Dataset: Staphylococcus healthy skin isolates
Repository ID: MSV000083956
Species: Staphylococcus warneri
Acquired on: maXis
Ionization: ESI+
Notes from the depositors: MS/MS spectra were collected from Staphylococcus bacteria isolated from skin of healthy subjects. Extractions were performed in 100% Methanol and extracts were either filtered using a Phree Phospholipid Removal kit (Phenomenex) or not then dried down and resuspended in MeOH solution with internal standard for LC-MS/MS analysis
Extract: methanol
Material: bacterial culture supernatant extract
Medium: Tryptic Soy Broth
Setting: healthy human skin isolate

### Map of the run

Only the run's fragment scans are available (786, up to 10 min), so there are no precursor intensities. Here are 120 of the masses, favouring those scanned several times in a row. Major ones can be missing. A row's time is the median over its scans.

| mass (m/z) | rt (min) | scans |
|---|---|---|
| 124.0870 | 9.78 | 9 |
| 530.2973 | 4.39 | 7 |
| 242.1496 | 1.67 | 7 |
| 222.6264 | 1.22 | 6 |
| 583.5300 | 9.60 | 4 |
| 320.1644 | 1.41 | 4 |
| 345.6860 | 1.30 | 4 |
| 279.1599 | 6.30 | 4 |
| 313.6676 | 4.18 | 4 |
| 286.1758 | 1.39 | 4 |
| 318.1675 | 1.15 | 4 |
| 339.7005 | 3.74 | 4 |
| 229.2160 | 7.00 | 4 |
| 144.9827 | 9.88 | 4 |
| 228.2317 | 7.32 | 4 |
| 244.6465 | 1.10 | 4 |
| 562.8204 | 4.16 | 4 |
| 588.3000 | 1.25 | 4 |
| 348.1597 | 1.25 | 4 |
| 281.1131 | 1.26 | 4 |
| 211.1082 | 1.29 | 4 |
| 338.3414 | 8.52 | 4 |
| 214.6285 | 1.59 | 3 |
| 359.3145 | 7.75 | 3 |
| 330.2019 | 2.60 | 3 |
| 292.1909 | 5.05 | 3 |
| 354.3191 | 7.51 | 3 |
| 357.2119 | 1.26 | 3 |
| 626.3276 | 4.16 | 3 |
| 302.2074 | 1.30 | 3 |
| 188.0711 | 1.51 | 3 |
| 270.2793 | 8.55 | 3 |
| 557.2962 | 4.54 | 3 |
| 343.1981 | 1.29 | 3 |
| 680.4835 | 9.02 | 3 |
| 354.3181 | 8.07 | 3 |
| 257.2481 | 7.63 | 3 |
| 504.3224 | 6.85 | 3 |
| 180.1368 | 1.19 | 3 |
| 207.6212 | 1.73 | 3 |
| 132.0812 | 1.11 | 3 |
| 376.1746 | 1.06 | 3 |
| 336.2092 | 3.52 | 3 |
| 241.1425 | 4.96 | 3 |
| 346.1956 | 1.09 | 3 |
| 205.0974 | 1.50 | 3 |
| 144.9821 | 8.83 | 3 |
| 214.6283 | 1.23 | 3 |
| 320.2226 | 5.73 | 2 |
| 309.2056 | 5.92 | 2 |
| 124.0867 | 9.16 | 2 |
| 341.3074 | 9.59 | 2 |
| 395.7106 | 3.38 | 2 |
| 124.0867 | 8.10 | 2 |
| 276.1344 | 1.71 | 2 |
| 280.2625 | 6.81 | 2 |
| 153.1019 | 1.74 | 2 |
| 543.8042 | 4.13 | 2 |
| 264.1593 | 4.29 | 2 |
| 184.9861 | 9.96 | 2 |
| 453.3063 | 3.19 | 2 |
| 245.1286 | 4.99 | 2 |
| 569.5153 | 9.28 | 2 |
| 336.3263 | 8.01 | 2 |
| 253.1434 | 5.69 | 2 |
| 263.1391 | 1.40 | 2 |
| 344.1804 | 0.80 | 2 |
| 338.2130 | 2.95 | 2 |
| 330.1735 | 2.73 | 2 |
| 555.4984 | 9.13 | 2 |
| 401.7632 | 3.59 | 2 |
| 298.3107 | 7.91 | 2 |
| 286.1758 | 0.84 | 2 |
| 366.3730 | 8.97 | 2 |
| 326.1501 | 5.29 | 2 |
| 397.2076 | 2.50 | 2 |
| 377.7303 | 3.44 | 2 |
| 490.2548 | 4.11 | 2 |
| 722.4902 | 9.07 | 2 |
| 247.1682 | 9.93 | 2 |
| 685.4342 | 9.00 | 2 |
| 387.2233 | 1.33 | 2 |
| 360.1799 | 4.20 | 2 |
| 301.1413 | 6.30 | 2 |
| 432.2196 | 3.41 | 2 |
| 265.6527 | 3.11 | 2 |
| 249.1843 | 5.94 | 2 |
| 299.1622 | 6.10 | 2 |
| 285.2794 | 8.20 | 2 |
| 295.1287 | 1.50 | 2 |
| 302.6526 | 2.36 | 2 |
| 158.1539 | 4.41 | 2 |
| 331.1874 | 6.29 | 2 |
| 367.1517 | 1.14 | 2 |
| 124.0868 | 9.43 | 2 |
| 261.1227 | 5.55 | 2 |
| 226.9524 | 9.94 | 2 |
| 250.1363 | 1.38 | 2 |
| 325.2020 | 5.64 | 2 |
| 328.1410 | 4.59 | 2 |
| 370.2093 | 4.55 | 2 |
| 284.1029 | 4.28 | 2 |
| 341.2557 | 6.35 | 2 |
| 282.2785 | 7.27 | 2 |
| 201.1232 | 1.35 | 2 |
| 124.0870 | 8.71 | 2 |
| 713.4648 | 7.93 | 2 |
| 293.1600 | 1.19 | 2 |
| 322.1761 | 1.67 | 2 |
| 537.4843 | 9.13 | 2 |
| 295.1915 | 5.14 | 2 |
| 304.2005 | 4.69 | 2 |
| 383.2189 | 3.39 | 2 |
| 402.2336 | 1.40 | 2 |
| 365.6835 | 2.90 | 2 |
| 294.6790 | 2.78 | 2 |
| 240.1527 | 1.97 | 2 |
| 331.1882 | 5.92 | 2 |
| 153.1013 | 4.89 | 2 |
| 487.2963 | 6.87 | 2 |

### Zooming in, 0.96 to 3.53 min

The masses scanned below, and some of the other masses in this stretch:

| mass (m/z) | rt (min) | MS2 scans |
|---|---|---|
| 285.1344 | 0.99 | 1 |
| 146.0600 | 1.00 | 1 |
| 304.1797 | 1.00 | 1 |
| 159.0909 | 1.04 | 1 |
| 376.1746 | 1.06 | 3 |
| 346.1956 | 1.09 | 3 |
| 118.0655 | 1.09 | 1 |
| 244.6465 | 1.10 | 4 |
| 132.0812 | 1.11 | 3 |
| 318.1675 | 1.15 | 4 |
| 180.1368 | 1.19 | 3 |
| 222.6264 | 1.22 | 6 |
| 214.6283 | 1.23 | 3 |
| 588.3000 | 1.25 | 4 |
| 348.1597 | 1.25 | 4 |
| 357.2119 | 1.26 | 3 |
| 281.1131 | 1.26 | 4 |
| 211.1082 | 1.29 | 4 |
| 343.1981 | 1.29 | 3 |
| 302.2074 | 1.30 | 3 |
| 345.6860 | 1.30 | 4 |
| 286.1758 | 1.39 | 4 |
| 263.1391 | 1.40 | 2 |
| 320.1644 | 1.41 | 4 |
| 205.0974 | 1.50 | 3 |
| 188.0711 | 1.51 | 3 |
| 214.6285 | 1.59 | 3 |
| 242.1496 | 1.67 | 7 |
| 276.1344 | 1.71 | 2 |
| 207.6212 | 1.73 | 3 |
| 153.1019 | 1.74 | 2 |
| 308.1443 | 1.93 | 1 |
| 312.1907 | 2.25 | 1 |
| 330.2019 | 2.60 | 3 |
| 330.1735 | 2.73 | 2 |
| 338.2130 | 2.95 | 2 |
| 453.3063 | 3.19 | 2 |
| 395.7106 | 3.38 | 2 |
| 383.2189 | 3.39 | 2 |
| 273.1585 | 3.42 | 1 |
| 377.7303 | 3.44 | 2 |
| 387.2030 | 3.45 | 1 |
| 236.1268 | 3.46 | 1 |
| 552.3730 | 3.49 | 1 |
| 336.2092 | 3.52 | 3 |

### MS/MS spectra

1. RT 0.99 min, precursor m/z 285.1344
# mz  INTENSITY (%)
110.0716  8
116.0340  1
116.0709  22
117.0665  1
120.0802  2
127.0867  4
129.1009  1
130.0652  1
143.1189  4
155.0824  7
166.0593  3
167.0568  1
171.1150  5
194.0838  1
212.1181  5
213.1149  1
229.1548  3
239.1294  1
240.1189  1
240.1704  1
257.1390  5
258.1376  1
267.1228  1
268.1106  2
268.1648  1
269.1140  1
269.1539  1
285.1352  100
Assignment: Tentatively CYCLO(-HIS-PHE), O=C1NC(Cc2cnc[nH]2)C(=O)NC1Cc1ccccc1 or a related isomer (C15H16N4O2, [M+H]+).
Assigned peaks:
  110.0716: C5H8N3+
  116.0709: C5H10NO2+
  117.0665: C4H9N2O2+
  120.0802: C8H10N+
  127.0867: C6H11N2O+
  155.0824: C7H11N2O2+
  166.0593: C7H8N3O2+
  167.0568: C6H7N4O2+
  171.1150: C13H15+
  212.1181: C13H14N3+ (C2H3NO2 lost)
  257.1390: C14H17N4O+ (CO lost)
  268.1106: C15H14N3O2+ (NH3 lost)
  285.1352: C15H17N4O2+ precursor

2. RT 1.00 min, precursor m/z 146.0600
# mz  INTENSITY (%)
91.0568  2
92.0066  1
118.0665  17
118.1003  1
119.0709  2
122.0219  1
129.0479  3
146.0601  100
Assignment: Ion formula C9H8NO+; adduct and structure open. A better scan would help confirm this.
Assigned peaks:
  118.0665: C8H8N+ (CO lost)
  146.0601: C9H8NO+ precursor

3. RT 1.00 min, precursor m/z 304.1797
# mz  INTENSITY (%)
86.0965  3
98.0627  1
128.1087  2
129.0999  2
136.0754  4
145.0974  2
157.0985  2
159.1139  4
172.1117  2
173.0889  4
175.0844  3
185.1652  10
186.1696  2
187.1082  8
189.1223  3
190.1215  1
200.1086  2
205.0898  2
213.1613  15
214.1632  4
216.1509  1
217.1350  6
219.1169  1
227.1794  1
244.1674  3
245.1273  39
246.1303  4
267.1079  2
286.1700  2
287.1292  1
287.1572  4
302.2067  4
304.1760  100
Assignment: C15H22N5O2+; most likely C15H21N5O2 as [M+H]+. No structure assigned.
Ranked candidates for C15H21N5O2 [M+H]+:
  N=C(N)NCCCC1NC(=O)C(Cc2ccccc2)NC1=O 0.43
  other 0.57
Assigned peaks:
  86.0965: C5H12N+
  136.0754: C8H10NO+
  145.0974: C6H13N2O2+
  157.0985: C7H13N2O2+
  159.1139: C7H15N2O2+
  172.1117: C12H14N+
  200.1086: C13H14NO+
  217.1350: C13H17N2O+ (C2H5N3O lost)
  245.1273: C14H17N2O2+ (CH5N3 lost)
  304.1760: C15H22N5O2+ precursor

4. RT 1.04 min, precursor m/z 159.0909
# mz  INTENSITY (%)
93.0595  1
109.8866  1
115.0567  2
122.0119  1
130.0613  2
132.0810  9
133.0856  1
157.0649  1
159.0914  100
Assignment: C10H11N2+; most likely C10H10N2 as [M+H]+. No structure assigned. A better scan would help confirm this.
Ranked candidates for C10H10N2 [M+H]+:
  1,2,3,4-tetrahydropyrrolo[2,3-b]indole, c1ccc2c3c([nH]c2c1)NCC3 0.31
  2-(1H-indol-3-yl)ethanimine, N=CCc1c[nH]c2ccccc12 0.05
  other 0.64
Assigned peaks:
  132.0810: C9H10N+ (HCN lost)
  159.0914: C10H11N2+ precursor

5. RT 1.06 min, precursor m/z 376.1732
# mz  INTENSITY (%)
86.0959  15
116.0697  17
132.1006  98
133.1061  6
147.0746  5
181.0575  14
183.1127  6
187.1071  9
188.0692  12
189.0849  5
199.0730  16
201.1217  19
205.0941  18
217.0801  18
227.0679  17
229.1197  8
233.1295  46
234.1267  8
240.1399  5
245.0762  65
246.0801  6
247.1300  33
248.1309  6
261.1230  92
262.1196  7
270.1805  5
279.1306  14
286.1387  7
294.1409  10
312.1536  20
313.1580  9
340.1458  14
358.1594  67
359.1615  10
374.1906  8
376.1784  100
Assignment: Precursor loses C5H7NO3 to 247.1300. Fragments with one fitting formula: 147.0746 C5H11N2O3+, 116.0697 C5H10NO2+, 86.0959 C5H12N+. Ranked ion formulas (unconfirmed): C15H26N3O8+, score 0.09.

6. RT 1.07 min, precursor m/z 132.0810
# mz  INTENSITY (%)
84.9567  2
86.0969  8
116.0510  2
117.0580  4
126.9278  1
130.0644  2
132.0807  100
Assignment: Ion formula C9H10N+; adduct and structure open.

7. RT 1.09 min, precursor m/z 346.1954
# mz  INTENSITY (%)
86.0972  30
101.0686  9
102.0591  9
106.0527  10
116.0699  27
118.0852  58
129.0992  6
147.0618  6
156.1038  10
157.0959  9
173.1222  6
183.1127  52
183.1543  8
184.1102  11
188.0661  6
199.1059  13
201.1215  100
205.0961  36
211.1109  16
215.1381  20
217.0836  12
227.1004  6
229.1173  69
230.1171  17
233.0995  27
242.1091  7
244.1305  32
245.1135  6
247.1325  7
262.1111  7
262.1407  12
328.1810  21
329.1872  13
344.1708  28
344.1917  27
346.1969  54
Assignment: Tentatively Glu-Val-Val, CC(C)C(NC(=O)C(NC(=O)C(N)CCC(=O)O)C(C)C)C(=O)O or a related isomer (C15H27N3O6, [M+H]+).
Ranked candidates for C15H27N3O6 [M+H]+:
  Glu-Val-Val, CC(C)C(NC(=O)C(NC(=O)C(N)CCC(=O)O)C(C)C)C(=O)O 0.36
  other 0.64
Assigned peaks:
  86.0972: C5H12N+
  116.0699: C5H10NO2+
  118.0852: C5H12NO2+
  157.0959: C7H13N2O2+
  183.1127: C9H15N2O2+
  184.1102: C13H14N+
  188.0661: C6H10N3O4+
  199.1059: C9H15N2O3+
  201.1215: C9H17N2O3+
  215.1381: C10H19N2O3+
  227.1004: C10H15N2O4+
  229.1173: C10H17N2O4+
  230.1171: C14H16NO2+
  233.0995: C10H17O6+
  244.1305: C10H18N3O4+
  245.1135: C10H17N2O5+
  346.1969: C15H28N3O6+ precursor

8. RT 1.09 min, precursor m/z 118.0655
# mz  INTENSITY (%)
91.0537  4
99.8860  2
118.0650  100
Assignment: Tentative composition C8H8N+.
Assigned peaks:
  91.0537: C7H7+ (HCN lost)
  118.0650: C8H8N+ precursor

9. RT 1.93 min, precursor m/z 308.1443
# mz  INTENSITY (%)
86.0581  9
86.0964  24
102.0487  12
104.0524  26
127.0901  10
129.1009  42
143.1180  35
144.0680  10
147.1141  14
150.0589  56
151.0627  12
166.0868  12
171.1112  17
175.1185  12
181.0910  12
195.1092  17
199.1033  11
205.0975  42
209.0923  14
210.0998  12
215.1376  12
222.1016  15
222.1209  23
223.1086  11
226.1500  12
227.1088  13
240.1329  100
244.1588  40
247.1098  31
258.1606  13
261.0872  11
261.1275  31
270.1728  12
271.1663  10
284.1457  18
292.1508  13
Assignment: Fragments with one fitting formula: 86.0964 C5H12N+, 86.0581 C4H8NO+. Possible markers: 86.0964 (leucine or isoleucine immonium).

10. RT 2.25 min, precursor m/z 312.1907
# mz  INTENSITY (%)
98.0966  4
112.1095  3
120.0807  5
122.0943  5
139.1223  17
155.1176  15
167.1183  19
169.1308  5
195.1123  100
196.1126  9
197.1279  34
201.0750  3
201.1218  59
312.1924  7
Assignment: Ranked ion formulas (unconfirmed): C15H26N3O4+, score 0.42.

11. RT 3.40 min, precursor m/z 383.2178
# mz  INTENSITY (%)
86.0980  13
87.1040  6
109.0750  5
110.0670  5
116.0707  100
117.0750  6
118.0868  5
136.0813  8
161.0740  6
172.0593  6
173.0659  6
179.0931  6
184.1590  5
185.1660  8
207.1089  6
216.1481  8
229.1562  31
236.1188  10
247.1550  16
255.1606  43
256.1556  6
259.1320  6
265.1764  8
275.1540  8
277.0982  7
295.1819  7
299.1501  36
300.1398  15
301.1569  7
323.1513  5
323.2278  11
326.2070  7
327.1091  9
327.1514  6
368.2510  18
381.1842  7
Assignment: Fragments with one fitting formula: 118.0868 C5H12NO2+, 116.0707 C5H10NO2+, 86.0980 C5H12N+.

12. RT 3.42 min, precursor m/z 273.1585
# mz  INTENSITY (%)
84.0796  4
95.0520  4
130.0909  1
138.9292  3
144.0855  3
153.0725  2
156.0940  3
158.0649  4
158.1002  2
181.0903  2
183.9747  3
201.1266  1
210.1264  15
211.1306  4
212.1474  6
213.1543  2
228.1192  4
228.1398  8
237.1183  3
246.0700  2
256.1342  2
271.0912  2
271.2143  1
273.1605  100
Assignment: Tentative composition C16H21N2O2+.

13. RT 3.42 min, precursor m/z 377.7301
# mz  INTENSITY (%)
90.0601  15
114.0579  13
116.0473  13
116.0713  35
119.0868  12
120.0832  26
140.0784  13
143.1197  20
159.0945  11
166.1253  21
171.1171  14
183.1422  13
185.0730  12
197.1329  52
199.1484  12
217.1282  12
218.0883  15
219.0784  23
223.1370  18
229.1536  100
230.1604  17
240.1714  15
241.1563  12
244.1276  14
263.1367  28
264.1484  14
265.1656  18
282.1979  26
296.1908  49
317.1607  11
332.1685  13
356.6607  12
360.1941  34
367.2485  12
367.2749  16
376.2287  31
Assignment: Fragments with one fitting formula: 116.0713 C5H10NO2+.

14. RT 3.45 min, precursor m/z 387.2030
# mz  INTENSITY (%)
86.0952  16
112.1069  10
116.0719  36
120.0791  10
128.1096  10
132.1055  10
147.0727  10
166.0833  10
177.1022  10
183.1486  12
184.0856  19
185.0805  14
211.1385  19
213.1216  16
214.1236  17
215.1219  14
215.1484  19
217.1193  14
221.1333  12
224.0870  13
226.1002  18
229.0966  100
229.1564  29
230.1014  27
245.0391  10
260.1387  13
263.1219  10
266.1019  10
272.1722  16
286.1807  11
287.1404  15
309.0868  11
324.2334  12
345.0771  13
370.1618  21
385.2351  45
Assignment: Fragments with one fitting formula: 116.0719 C5H10NO2+, 86.0952 C5H12N+. Possible markers: 86.0952 (leucine or isoleucine immonium).

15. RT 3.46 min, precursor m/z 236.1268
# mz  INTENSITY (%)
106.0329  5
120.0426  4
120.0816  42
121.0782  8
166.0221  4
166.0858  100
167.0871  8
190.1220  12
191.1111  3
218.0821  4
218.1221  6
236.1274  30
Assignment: Tentative composition C13H18NO3+. Class: Carboxylic acids and derivatives.
Ranked candidates for C13H17NO3 [M+H]+:
  2-(2-methylpropanoylamino)-3-phenylpropanoic acid, CC(C)C(=O)NC(Cc1ccccc1)C(=O)O 0.29
  Phe-C4:0, CCCC(=O)NC(Cc1ccccc1)C(=O)O 0.16
  other 0.55
Assigned peaks:
  120.0816: C8H10N+
  166.0858: C9H12NO2+ (C4H6O lost)
  190.1220: C12H16NO+ (CH2O2 lost)
  236.1274: C13H18NO3+ precursor

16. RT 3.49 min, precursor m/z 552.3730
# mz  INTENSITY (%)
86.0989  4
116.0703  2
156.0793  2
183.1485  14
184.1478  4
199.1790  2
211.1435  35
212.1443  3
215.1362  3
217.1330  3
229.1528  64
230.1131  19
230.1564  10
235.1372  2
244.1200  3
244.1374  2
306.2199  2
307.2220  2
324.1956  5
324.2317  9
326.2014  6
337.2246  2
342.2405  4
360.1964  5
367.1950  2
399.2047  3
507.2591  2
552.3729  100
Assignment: C28H50N5O6+; most likely C28H49N5O6 as [M+H]+. No structure assigned.
Ranked candidates for C28H49N5O6 [M+H]+:
  CC(C)CC(N)C(=O)N1CCCC1C(=O)NC(CC(C)C)C(=O)N1CCCC1C(=O)NC(CC(C)C)C(=O)O 0.11
  CCC(C)C(N)C(=O)N1CCCC1C(=O)NC(C(=O)N1CCCC1C(=O)NC(C(=O)O)C(C)CC)C(C)CC (in silico) 0.04
  other 0.85
Assigned peaks:
  183.1485: C10H19N2O+
  211.1435: C11H19N2O2+
  217.1330: C13H17N2O+
  229.1528: C11H21N2O3+
  230.1131: C9H16N3O4+
  326.2014: C11H28N5O6+
  552.3729: C28H50N5O6+ precursor

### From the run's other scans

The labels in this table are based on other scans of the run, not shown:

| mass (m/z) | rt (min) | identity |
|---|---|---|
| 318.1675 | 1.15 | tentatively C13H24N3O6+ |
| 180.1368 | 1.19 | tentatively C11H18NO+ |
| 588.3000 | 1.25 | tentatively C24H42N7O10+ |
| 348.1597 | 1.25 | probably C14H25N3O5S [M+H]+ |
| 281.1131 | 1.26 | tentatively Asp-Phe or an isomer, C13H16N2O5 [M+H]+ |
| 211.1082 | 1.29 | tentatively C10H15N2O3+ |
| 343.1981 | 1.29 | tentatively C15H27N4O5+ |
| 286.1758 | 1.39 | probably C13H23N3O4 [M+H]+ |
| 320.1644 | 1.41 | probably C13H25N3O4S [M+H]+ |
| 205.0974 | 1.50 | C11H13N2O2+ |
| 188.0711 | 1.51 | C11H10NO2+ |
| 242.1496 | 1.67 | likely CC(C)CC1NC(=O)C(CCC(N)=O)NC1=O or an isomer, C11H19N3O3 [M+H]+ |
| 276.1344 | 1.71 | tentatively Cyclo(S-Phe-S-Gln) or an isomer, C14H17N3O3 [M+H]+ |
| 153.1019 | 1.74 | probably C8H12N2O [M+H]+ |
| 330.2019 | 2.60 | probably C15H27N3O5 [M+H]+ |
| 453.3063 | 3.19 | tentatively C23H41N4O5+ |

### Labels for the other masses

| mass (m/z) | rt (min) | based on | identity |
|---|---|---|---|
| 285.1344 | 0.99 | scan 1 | tentatively CYCLO(-HIS-PHE) or an isomer, C15H16N4O2 [M+H]+ |
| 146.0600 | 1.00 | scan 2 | probably C9H8NO+ |
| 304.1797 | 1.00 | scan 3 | probably C15H21N5O2 [M+H]+ |
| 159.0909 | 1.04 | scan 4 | probably C10H10N2 [M+H]+ |
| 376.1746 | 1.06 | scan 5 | not assigned |
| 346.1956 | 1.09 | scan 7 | tentatively Glu-Val-Val or an isomer, C15H27N3O6 [M+H]+ |
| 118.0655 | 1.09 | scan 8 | tentatively C8H8N+ |
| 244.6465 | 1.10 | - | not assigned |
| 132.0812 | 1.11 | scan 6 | probably C9H10N+ |
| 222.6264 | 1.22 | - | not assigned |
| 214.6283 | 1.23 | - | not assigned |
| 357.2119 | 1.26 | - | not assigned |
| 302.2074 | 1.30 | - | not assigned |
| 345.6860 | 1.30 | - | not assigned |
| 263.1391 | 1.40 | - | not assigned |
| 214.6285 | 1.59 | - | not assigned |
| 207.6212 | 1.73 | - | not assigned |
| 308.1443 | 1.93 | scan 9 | not assigned |
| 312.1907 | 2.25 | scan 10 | not assigned |
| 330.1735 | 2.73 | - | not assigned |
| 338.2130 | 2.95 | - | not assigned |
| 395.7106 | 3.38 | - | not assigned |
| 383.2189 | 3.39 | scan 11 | not assigned |
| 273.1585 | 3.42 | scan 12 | tentatively C16H21N2O2+ |
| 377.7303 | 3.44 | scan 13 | not assigned |
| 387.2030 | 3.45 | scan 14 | not assigned |
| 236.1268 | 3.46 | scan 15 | tentatively C13H18NO3+ |
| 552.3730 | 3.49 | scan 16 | probably C28H49N5O6 [M+H]+ |
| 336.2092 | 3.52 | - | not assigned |